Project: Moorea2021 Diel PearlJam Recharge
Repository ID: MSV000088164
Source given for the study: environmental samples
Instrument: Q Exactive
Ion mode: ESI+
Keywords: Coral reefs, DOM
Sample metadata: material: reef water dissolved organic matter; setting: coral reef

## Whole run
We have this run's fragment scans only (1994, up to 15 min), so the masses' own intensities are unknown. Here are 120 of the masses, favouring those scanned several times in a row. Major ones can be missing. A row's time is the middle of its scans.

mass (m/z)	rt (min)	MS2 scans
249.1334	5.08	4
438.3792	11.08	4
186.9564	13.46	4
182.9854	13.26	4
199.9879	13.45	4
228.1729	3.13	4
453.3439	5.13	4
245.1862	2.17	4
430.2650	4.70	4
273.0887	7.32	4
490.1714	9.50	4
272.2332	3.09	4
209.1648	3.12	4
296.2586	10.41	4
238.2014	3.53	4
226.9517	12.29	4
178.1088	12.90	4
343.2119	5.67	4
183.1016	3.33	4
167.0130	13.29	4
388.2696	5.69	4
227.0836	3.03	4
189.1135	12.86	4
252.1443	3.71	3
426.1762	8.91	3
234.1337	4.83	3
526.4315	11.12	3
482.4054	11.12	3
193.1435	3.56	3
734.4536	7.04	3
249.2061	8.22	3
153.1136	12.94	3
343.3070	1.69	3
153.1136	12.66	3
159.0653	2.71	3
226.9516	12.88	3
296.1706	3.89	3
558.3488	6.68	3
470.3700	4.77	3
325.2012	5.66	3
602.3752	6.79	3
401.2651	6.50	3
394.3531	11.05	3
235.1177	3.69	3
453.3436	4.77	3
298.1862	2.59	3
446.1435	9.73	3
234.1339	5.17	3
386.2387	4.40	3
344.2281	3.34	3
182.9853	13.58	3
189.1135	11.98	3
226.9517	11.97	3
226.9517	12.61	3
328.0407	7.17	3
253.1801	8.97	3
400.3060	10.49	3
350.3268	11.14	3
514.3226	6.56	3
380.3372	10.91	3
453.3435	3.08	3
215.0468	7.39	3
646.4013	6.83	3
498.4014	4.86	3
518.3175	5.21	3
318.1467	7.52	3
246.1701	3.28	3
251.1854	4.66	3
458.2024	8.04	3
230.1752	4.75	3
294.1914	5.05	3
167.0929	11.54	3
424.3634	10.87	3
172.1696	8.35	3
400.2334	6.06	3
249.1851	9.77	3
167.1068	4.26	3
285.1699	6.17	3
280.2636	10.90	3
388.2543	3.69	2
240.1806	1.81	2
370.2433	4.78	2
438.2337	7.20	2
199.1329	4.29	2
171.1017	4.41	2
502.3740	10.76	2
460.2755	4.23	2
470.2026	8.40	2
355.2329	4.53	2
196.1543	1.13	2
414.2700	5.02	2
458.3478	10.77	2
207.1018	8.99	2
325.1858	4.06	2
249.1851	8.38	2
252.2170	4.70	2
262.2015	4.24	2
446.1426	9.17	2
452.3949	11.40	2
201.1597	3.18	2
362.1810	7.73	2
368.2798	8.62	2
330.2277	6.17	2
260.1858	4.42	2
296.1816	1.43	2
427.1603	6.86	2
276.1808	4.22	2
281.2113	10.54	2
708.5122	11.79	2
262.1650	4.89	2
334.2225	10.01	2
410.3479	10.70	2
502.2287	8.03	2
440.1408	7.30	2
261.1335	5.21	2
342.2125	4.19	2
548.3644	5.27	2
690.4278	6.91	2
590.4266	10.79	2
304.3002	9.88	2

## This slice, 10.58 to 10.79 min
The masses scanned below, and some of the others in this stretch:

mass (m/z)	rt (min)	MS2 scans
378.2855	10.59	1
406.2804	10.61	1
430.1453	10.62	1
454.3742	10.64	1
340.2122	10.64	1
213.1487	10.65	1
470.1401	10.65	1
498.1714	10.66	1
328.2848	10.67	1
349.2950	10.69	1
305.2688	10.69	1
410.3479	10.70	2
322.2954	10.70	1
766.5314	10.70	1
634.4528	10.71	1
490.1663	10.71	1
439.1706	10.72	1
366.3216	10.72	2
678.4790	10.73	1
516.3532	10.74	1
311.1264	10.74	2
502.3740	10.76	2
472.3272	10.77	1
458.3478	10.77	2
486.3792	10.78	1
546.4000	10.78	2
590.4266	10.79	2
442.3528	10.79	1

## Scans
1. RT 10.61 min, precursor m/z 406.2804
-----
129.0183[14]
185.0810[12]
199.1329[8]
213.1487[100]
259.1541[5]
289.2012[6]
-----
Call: [M+NH4]+ of C20H36O7; a weak lead is CCCCCCOC(=O)C(O)(CC(=O)OCCCC)CC(=O)OCCCC or something close to it. Estimated probability 0.53. Likely class: Carboxylic acids and derivatives.
Fragment ions:
  129.0183 = C5H5O4+
  185.0810 = C9H13O4+
  199.1329 = C11H19O3+
  213.1487 = C12H21O3+
  259.1541 = C13H23O5+
  289.2012 = C15H29O5+
Possible structures for C20H36O7 [M+NH4]+ (probability):
  18% CCCCCCOC(=O)C(O)(CC(=O)OCCCC)CC(=O)OCCCC
  4% CCCCCCOC(=O)CC(O)(CC(=O)OCCCC)C(=O)OCCCC (in silico)
  78% not listed

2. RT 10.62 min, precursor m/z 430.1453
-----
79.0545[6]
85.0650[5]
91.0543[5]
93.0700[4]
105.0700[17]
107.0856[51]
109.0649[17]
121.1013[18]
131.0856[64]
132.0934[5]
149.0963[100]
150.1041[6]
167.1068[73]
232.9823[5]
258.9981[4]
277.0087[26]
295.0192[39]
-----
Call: Formula candidates: C26H21FNO4+, score 0.11. Fragments with one fitting formula: 167.1068 C10H15O2+, 149.0963 C10H13O+, 131.0856 C10H11+, 121.1013 C9H13+, 109.0649 C7H9O+, 107.0856 C8H11+, 105.0700 C8H9+, 79.0545 C6H7+.

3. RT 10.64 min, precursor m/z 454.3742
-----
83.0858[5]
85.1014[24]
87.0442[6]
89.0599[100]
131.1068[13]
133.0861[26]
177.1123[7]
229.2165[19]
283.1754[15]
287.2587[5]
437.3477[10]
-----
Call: [M+NH4]+ of C23H48O7; a weak lead is CCCCCCCCCCCOCCOCCOCCOCCOCCOCCO or something close to it. Estimated probability 0.51. Likely class: Organooxygen compounds.
Fragment ions:
  83.0858 = C6H11+
  85.1014 = C6H13+
  87.0442 = C4H7O2+
  89.0599 = C4H9O2+
  131.1068 = C7H15O2+
  133.0861 = C6H13O3+
  177.1123 = C8H17O4+
  229.2165 = C14H29O2+
  283.1754 = C12H27O7+
  437.3477 = C23H49O7+

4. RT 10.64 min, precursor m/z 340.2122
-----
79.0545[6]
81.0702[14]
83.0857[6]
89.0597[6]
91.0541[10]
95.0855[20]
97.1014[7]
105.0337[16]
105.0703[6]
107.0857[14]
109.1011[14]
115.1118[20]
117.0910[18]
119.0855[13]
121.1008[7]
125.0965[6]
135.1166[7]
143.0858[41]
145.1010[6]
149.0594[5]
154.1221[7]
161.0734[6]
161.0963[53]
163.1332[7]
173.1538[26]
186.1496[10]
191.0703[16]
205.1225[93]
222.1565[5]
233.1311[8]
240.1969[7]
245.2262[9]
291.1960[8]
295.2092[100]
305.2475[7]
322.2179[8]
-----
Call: Tentative composition C18H30NO5+. Estimated probability 0.54.
Fragment ions:
  79.0545 = C6H7+
  81.0702 = C6H9+
  83.0857 = C6H11+
  91.0541 = C7H7+
  95.0855 = C7H11+
  97.1014 = C7H13+
  105.0337 = C7H5O+
  105.0703 = C8H9+
  107.0857 = C8H11+
  109.1011 = C8H13+
  115.1118 = C7H15O+
  117.0910 = C6H13O2+
  119.0855 = C9H11+
  121.1008 = C9H13+
  125.0965 = C8H13O+
  135.1166 = C10H15+
  143.0858 = C11H11+
  145.1010 = C11H13+
  149.0594 = C9H9O2+
  154.1221 = C9H16NO+
  161.0963 = C11H13O+
  163.1332 = C8H19O3+
  173.1538 = C10H21O2+
  186.1496 = C10H20NO2+
  205.1225 = C13H17O2+
  240.1969 = C14H26NO2+

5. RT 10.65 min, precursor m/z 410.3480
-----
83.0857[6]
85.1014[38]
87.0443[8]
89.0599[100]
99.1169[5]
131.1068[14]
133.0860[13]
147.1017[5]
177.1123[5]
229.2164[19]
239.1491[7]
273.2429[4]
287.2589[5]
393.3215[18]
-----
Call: [M+NH4]+ of C21H44O6; a weak lead is 2-[2-[2-[2-(2-undecoxyethoxy)ethoxy]ethoxy]ethoxy]ethanol, CCCCCCCCCCCOCCOCCOCCOCCOCCO or something close to it. Estimated probability 0.51. Likely class: Organooxygen compounds.
Fragment ions:
  83.0857 = C6H11+
  85.1014 = C6H13+
  87.0443 = C4H7O2+
  99.1169 = C7H15+
  131.1068 = C7H15O2+
  147.1017 = C7H15O3+
  239.1491 = C10H23O6+
  393.3215 = C21H45O6+

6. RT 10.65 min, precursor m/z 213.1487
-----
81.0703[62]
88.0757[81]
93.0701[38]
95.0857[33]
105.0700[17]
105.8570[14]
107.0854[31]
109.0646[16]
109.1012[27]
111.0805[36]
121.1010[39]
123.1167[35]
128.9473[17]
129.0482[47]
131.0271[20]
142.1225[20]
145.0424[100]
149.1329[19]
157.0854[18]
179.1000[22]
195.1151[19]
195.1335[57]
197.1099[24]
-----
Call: Losses from the precursor: C4H8 to 157.0854, CH2O2 + H2O to 149.1329. Fragments with one fitting formula: 149.1329 C11H17+, 142.1225 C8H16NO+, 123.1167 C9H15+, 121.1010 C9H13+, 111.0805 C7H11O+, 109.1012 C8H13+, 109.0646 C7H9O+, 107.0854 C8H11+, 95.0857 C7H11+, 93.0701 C7H9+, 81.0703 C6H9+.

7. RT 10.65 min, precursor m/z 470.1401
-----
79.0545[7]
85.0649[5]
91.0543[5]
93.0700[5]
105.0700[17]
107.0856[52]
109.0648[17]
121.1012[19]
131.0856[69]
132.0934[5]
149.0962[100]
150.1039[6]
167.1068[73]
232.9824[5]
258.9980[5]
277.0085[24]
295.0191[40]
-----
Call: Formula candidates: C28H21FNO5+, score 0.50. Fragments with one fitting formula: 149.0962 C10H13O+, 131.0856 C10H11+, 121.1012 C9H13+, 109.0648 C7H9O+, 107.0856 C8H11+, 105.0700 C8H9+, 79.0545 C6H7+.

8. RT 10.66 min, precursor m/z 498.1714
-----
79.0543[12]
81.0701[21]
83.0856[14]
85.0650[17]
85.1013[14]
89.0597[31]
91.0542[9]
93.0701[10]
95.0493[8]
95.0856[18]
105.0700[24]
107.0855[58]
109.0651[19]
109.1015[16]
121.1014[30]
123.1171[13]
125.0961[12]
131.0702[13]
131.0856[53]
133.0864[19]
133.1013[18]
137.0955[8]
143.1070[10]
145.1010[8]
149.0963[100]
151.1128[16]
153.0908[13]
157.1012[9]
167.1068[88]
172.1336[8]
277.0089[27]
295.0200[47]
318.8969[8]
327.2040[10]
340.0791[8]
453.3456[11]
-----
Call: Formula candidates: C17H34NNaO12P+, score 0.17. Fragments with one fitting formula: 172.1336 C9H18NO2+, 157.1012 C12H13+, 149.0963 C10H13O+, 145.1010 C11H13+, 143.1070 C8H15O2+, 133.1013 C10H13+, 133.0864 C6H13O3+, 131.0856 C10H11+, 131.0702 C6H11O3+, 125.0961 C8H13O+, 123.1171 C9H15+, 121.1014 C9H13+, 109.1015 C8H13+, 109.0651 C7H9O+, 107.0855 C8H11+, 105.0700 C8H9+, 95.0856 C7H11+, 95.0493 C6H7O+, 93.0701 C7H9+, 91.0542 C7H7+, 89.0597 C4H9O2+, 85.1013 C6H13+, 85.0650 C5H9O+, 83.0856 C6H11+, 81.0701 C6H9+, 79.0543 C6H7+. Possible markers: 133.0864 (polyethylene glycol unit), 89.0597 (polyethylene glycol unit).

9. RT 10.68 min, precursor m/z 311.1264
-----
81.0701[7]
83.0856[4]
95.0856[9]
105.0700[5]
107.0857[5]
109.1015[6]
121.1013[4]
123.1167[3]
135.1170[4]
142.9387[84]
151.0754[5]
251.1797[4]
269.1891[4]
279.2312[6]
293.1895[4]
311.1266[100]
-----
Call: Fragments with one fitting formula: 109.1015 C8H13+, 107.0857 C8H11+, 105.0700 C8H9+, 95.0856 C7H11+, 81.0701 C6H9+.

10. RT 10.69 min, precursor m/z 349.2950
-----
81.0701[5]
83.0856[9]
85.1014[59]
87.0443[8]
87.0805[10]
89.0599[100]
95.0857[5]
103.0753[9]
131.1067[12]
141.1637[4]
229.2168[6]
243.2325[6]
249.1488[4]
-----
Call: Ion C19H41O5+, likely [M+H]+ of C19H40O5; structure open. Estimated probability 0.96. Likely class: Organooxygen compounds.
Fragment ions:
  81.0701 = C6H9+
  83.0856 = C6H11+
  85.1014 = C6H13+
  87.0443 = C4H7O2+
  87.0805 = C5H11O+
  95.0857 = C7H11+
  103.0753 = C5H11O2+
  131.1067 = C7H15O2+
  141.1637 = C10H21+
  229.2168 = C14H29O2+
  243.2325 = C15H31O2+
Possible structures for C19H40O5 [M+H]+ (probability):
  8% CCCCCCCCCCOCCOCCOCCOCC(C)O (in silico)
  3% CCCCCCCCCCOCC(C)OCCOCCOCCO (in silico)
  3% CCCCCCCCCCOCCOCCOCCOCCCO (in silico)
  86% not listed

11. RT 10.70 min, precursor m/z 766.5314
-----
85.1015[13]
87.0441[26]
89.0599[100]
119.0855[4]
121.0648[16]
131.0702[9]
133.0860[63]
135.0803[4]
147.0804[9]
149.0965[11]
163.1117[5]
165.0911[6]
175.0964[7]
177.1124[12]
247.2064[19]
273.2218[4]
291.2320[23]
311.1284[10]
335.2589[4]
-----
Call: [M+NH4]+ of C39H72O13; a weak lead is CCCCCCCCCc1ccc(OCCOCCOCCOCCOCCOCCOCCOCCOCCOCCOCCOCCO)cc1 or something close to it. Estimated probability 0.52.
Fragment ions:
  85.1015 = C6H13+
  87.0441 = C4H7O2+
  89.0599 = C4H9O2+
  119.0855 = C9H11+
  121.0648 = C8H9O+
  131.0702 = C6H11O3+
  133.0860 = C6H13O3+
  135.0803 = C9H11O+
  147.0804 = C10H11O+
  149.0965 = C10H13O+
  163.1117 = C11H15O+
  165.0911 = C10H13O2+
  175.0964 = C8H15O4+
  177.1124 = C8H17O4+
  247.2064 = C17H27O+
  273.2218 = C19H29O+
  291.2320 = C19H31O2+
  311.1284 = C19H19O4+
  335.2589 = C21H35O3+
Possible structures for C39H72O13 [M+NH4]+ (probability):
  33% CCCCCCCCCc1ccc(OCCOCCOCCOCCOCCOCCOCCOCCOCCOCCOCCOCCO)cc1
  4% CCCCCCC(C)(C)c1ccc(OCCOCCOCCOCCOCCOCCOCCOCCOCCOCCOCCOCCO)cc1
  63% not listed

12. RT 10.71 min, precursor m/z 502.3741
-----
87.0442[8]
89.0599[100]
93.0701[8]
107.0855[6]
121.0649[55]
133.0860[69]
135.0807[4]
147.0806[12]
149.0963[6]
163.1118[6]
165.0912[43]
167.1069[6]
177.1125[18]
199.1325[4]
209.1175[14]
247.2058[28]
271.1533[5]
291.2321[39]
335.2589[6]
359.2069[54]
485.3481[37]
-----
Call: Ion C27H52NO7+, likely [M+NH4]+ of C27H48O7; structure open. Estimated probability 1.00. Likely class: Benzene and substituted derivatives.
Fragment ions:
  87.0442 = C4H7O2+
  93.0701 = C7H9+
  107.0855 = C8H11+
  121.0649 = C8H9O+
  135.0807 = C9H11O+
  147.0806 = C10H11O+
  149.0963 = C10H13O+
  163.1118 = C11H15O+
  165.0912 = C10H13O2+
  167.1069 = C10H15O2+
  199.1325 = C11H19O3+
  209.1175 = C12H17O3+
  247.2058 = C17H27O+
  359.2069 = C18H31O7+
  485.3481 = C27H49O7+
Possible structures for C27H48O7 [M+NH4]+ (probability):
  21% CCCCCCC(C)(C)c1ccc(OCCOCCOCCOCCOCCOCCO)cc1
  14% CCCCCCCCCc1ccc(OCCOCCOCCOCCOCCOCCO)cc1
  65% not listed

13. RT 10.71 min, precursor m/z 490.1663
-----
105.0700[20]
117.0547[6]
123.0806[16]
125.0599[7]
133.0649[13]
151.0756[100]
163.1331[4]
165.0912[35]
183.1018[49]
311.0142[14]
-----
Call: Formula candidates: C31H24NO5+, score 0.20. Fragments with one fitting formula: 165.0912 C10H13O2+, 151.0756 C9H11O2+, 125.0599 C7H9O2+, 123.0806 C8H11O+, 117.0547 C5H9O3+, 105.0700 C8H9+.

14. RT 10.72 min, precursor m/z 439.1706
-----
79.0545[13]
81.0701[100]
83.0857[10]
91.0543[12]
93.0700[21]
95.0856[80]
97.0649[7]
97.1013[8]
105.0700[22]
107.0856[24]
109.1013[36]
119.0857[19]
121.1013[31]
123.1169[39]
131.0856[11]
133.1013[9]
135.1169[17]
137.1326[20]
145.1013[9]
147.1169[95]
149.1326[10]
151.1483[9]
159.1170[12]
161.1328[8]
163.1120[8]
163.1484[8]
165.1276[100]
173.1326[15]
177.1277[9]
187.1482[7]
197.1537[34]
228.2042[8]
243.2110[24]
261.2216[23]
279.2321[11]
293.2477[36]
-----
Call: Formula candidates: C32H23O2+, score 0.09. Fragments with one fitting formula: 173.1326 C13H17+, 165.1276 C11H17O+, 163.1484 C12H19+, 163.1120 C11H15O+, 161.1328 C12H17+, 159.1170 C12H15+, 151.1483 C11H19+, 149.1326 C11H17+, 147.1169 C11H15+, 145.1013 C11H13+, 137.1326 C10H17+, 135.1169 C10H15+, 133.1013 C10H13+, 131.0856 C10H11+, 123.1169 C9H15+, 121.1013 C9H13+, 119.0857 C9H11+, 109.1013 C8H13+, 107.0856 C8H11+, 105.0700 C8H9+, 97.1013 C7H13+, 97.0649 C6H9O+, 95.0856 C7H11+, 93.0700 C7H9+, 91.0543 C7H7+, 83.0857 C6H11+, 81.0701 C6H9+, 79.0545 C6H7+.

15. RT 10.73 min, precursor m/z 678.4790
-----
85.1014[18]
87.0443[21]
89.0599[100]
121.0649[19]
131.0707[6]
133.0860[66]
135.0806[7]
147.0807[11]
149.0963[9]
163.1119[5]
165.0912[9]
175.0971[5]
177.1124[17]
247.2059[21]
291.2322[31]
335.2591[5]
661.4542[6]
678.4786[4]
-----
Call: [M+NH4]+ of C35H64O11; a weak lead is CCCCCCCCCc1ccc(OCCOCCOCCOCCOCCOCCOCCOCCOCCOCCO)cc1 or something close to it. Estimated probability 0.52. Likely class: Phenol ethers.
Fragment ions:
  85.1014 = C6H13+
  87.0443 = C4H7O2+
  89.0599 = C4H9O2+
  121.0649 = C8H9O+
  131.0707 = C6H11O3+
  133.0860 = C6H13O3+
  135.0806 = C9H11O+
  147.0807 = C10H11O+
  149.0963 = C10H13O+
  163.1119 = C11H15O+
  165.0912 = C10H13O2+
  175.0971 = C8H15O4+
  177.1124 = C8H17O4+
  247.2059 = C17H27O+
  291.2322 = C19H31O2+
  335.2591 = C21H35O3+
  661.4542 = C35H65O11+
  678.4786 = C35H68NO11+ precursor
Possible structures for C35H64O11 [M+NH4]+ (probability):
  18% CCCCCCCCCc1ccc(OCCOCCOCCOCCOCCOCCOCCOCCOCCOCCO)cc1
  14% CCCCCCC(C)(C)c1ccc(OCCOCCOCCOCCOCCOCCOCCOCCOCCOCCO)cc1
  6% CC(C)CC(C)CC(C)c1ccc(OCCOCCOCCOCCOCCOCCOCCOCCOCCOCCO)cc1
  62% not listed

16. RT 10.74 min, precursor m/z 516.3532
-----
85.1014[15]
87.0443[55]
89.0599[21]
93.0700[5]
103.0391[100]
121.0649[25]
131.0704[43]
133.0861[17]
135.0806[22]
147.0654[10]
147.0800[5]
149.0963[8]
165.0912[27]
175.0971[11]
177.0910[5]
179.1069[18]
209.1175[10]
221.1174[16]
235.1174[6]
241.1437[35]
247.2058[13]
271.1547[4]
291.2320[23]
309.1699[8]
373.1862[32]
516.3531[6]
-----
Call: [M+NH4]+ of C27H46O8; a weak lead is CCCCCCCCCc1ccc(OCCOCCOCCOCCOCCOCC(=O)O)cc1 or something close to it. Estimated probability 0.52.
Fragment ions:
  85.1014 = C6H13+
  87.0443 = C4H7O2+
  93.0700 = C7H9+
  103.0391 = C4H7O3+
  121.0649 = C8H9O+
  131.0704 = C6H11O3+
  135.0806 = C9H11O+
  147.0654 = C6H11O4+
  147.0800 = C10H11O+
  149.0963 = C10H13O+
  165.0912 = C10H13O2+
  175.0971 = C8H15O4+
  177.0910 = C11H13O2+
  179.1069 = C11H15O2+
  209.1175 = C12H17O3+
  221.1174 = C13H17O3+
  235.1174 = C10H19O6+
  241.1437 = C13H21O4+
  247.2058 = C17H27O+
  271.1547 = C14H23O5+
  291.2320 = C19H31O2+
  373.1862 = C18H29O8+
  516.3531 = C27H50NO8+ precursor
Possible structures for C27H46O8 [M+NH4]+ (probability):
  42% CCCCCCCCCc1ccc(OCCOCCOCCOCCOCCOCC(=O)O)cc1
  8% CCC(C)CCC(CC)c1ccc(OCCOCCOCCOCCOCCOCC(=O)O)cc1
  50% not listed

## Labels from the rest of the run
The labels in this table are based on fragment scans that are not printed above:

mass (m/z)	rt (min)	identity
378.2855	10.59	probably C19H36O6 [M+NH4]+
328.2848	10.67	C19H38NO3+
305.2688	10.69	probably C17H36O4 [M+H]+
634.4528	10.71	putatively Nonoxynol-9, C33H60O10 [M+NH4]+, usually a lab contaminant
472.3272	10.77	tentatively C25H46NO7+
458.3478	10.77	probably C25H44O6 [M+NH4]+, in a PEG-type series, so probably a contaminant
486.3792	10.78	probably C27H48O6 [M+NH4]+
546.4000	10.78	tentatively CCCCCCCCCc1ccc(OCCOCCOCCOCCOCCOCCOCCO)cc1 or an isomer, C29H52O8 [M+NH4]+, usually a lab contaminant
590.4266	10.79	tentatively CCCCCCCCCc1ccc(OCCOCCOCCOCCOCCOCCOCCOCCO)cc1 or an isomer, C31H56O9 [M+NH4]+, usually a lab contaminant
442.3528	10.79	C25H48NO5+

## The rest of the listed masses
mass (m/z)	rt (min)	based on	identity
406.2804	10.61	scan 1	tentatively CCCCCCOC(=O)C(O)(CC(=O)OCCCC)CC(=O)OCCCC or an isomer, C20H36O7 [M+NH4]+, usually a lab contaminant
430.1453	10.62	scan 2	unknown
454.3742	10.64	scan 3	tentatively CCCCCCCCCCCOCCOCCOCCOCCOCCOCCO or an isomer, C23H48O7 [M+NH4]+, usually a lab contaminant
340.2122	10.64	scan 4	tentatively C18H30NO5+
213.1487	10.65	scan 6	unknown
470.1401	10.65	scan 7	unknown
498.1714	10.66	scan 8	unknown
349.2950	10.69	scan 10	probably C19H40O5 [M+H]+
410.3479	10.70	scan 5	tentatively 2-[2-[2-[2-(2-undecoxyethoxy)ethoxy]ethoxy]ethoxy]ethanol or an isomer, C21H44O6 [M+NH4]+, usually a lab contaminant
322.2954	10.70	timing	probably [M+NH4]+ of the molecule that gives 305.2688 (C17H36O4)
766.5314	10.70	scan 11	tentatively CCCCCCCCCc1ccc(OCCOCCOCCOCCOCCOCCOCCOCCOCCOCCOCCOCCO)cc1 or an isomer, C39H72O13 [M+NH4]+, usually a lab contaminant
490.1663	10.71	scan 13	unknown
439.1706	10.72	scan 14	unknown
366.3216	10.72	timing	probably [M+NH4]+ of the molecule that gives 349.2950 (C19H40O5)
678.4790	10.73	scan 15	tentatively CCCCCCCCCc1ccc(OCCOCCOCCOCCOCCOCCOCCOCCOCCOCCO)cc1 or an isomer, C35H64O11 [M+NH4]+, usually a lab contaminant
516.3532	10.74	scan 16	tentatively CCCCCCCCCc1ccc(OCCOCCOCCOCCOCCOCC(=O)O)cc1 or an isomer, C27H46O8 [M+NH4]+, usually a lab contaminant
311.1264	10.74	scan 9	unknown
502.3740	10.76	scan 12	probably C27H48O7 [M+NH4]+, in a PEG-type series, so probably a contaminant

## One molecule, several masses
- At 10.69 min, 2 masses probably come from one molecule, C19H40O5: 349.2950 [M+H]+ and 366.3216 [M+NH4]+.
- At 10.69 min, 2 masses probably come from one molecule, C17H36O4: 305.2688 [M+H]+ and 322.2954 [M+NH4]+.